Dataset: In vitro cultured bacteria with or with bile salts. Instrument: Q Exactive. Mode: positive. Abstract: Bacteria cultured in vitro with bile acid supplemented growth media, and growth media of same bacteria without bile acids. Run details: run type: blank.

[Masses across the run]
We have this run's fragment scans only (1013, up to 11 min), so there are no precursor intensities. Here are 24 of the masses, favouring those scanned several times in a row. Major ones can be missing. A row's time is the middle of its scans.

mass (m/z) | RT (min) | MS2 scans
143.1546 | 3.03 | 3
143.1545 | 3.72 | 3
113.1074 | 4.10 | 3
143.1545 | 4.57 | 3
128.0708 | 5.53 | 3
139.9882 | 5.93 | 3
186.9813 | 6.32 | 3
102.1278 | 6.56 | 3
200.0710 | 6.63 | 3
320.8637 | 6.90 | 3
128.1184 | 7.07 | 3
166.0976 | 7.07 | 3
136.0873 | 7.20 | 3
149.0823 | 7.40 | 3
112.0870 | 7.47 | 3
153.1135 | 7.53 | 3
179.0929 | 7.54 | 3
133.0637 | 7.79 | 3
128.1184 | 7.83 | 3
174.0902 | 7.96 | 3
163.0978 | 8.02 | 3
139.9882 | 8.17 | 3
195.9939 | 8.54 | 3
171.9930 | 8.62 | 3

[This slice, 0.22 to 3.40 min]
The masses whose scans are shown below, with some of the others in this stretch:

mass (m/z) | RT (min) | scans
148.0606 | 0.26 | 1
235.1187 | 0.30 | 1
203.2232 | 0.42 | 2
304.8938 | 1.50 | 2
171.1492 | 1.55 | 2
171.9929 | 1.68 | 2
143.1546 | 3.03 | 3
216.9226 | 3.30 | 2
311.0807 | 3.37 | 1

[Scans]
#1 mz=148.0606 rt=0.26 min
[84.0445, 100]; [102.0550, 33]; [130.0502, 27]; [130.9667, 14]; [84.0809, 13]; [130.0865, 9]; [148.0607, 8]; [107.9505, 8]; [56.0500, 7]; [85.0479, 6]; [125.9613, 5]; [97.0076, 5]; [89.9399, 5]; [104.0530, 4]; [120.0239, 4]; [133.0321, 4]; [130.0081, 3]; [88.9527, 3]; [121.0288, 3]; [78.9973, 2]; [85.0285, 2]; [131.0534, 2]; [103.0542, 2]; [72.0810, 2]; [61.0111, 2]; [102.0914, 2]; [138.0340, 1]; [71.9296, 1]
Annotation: Best structure, with high confidence: glutamic acid, NC(CCC(=O)O)C(=O)O (C5H9NO4, [M+H]+). Likely class: Carboxylic acids and derivatives.
Peak formulas, by exact mass: 56.0500 = C3H6N+; 84.0445 = C4H6NO+; 102.0550 = C4H8NO2+; 130.0502 = C5H8NO3+; 148.0607 = precursor
Chance of each structure for C5H9NO4 [M+H]+: glutamic acid, NC(CCC(=O)O)C(=O)O 0.91; other 0.09

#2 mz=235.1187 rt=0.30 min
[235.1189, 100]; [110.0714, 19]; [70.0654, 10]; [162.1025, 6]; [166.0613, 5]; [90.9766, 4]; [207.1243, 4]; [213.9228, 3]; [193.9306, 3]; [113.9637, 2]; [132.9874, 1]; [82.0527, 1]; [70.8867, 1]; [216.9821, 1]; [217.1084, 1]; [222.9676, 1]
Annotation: Tentative: Cyclo(his-pro) (C11H14N4O2, [M+H]+), O=C1NC(Cc2c[nH]cn2)C(=O)N2CCCC12, or a close isomer. Belongs to Carboxylic acids and derivatives.
Peak formulas, by exact mass: 70.0654 = C4H8N+; 110.0714 = C5H8N3+; 162.1025 = C9H12N3+; 166.0613 = C7H8N3O2+; 207.1243 = C10H15N4O+; 217.1084 = C11H13N4O+; 235.1189 = precursor

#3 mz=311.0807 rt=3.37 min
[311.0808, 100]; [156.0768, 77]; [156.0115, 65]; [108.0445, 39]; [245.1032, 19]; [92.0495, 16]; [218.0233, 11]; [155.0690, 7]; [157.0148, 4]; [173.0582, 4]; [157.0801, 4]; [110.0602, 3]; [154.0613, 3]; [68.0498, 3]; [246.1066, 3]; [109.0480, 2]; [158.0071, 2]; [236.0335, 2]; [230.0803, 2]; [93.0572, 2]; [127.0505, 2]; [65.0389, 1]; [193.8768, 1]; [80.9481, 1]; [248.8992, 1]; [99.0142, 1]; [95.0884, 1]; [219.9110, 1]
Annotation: Neutral formula C12H14N4O4S ([M+H]+); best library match Sulfadimethoxine, SMILES COc1cc(NS(=O)(=O)c2ccc(N)cc2)nc(OC)n1. The spectrum does not separate it from Sulfadoxine (COc1ncnc(NS(=O)(=O)c2ccc(N)cc2)c1OC). (Benzenoids / Benzene and substituted derivatives).
Peak formulas, by exact mass: 65.0389 = C5H5+; 92.0495 = C6H6N+; 108.0445 = C6H6NO+; 110.0602 = C6H8NO+; 127.0505 = C5H7N2O2+; 154.0613 = C6H8N3O2+; 156.0115 = C6H6NO2S+; 156.0768 = C6H10N3O2+; 218.0233 = C6H8N3O4S+; 245.1032 = C12H13N4O2+; 311.0808 = precursor

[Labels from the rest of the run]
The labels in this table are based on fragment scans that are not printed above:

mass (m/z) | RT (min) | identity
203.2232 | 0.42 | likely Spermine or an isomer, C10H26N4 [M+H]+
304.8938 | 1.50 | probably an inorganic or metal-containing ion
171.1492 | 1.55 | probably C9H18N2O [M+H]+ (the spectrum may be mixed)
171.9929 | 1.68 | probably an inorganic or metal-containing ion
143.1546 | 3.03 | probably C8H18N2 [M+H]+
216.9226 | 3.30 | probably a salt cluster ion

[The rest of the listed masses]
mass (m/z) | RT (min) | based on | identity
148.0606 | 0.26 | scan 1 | glutamic acid, C5H9NO4 [M+H]+
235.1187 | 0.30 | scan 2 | tentatively Cyclo(his-pro) or an isomer, C11H14N4O2 [M+H]+
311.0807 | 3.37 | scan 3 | putatively Sulfadimethoxine or an isomer, C12H14N4O4S [M+H]+, often an added standard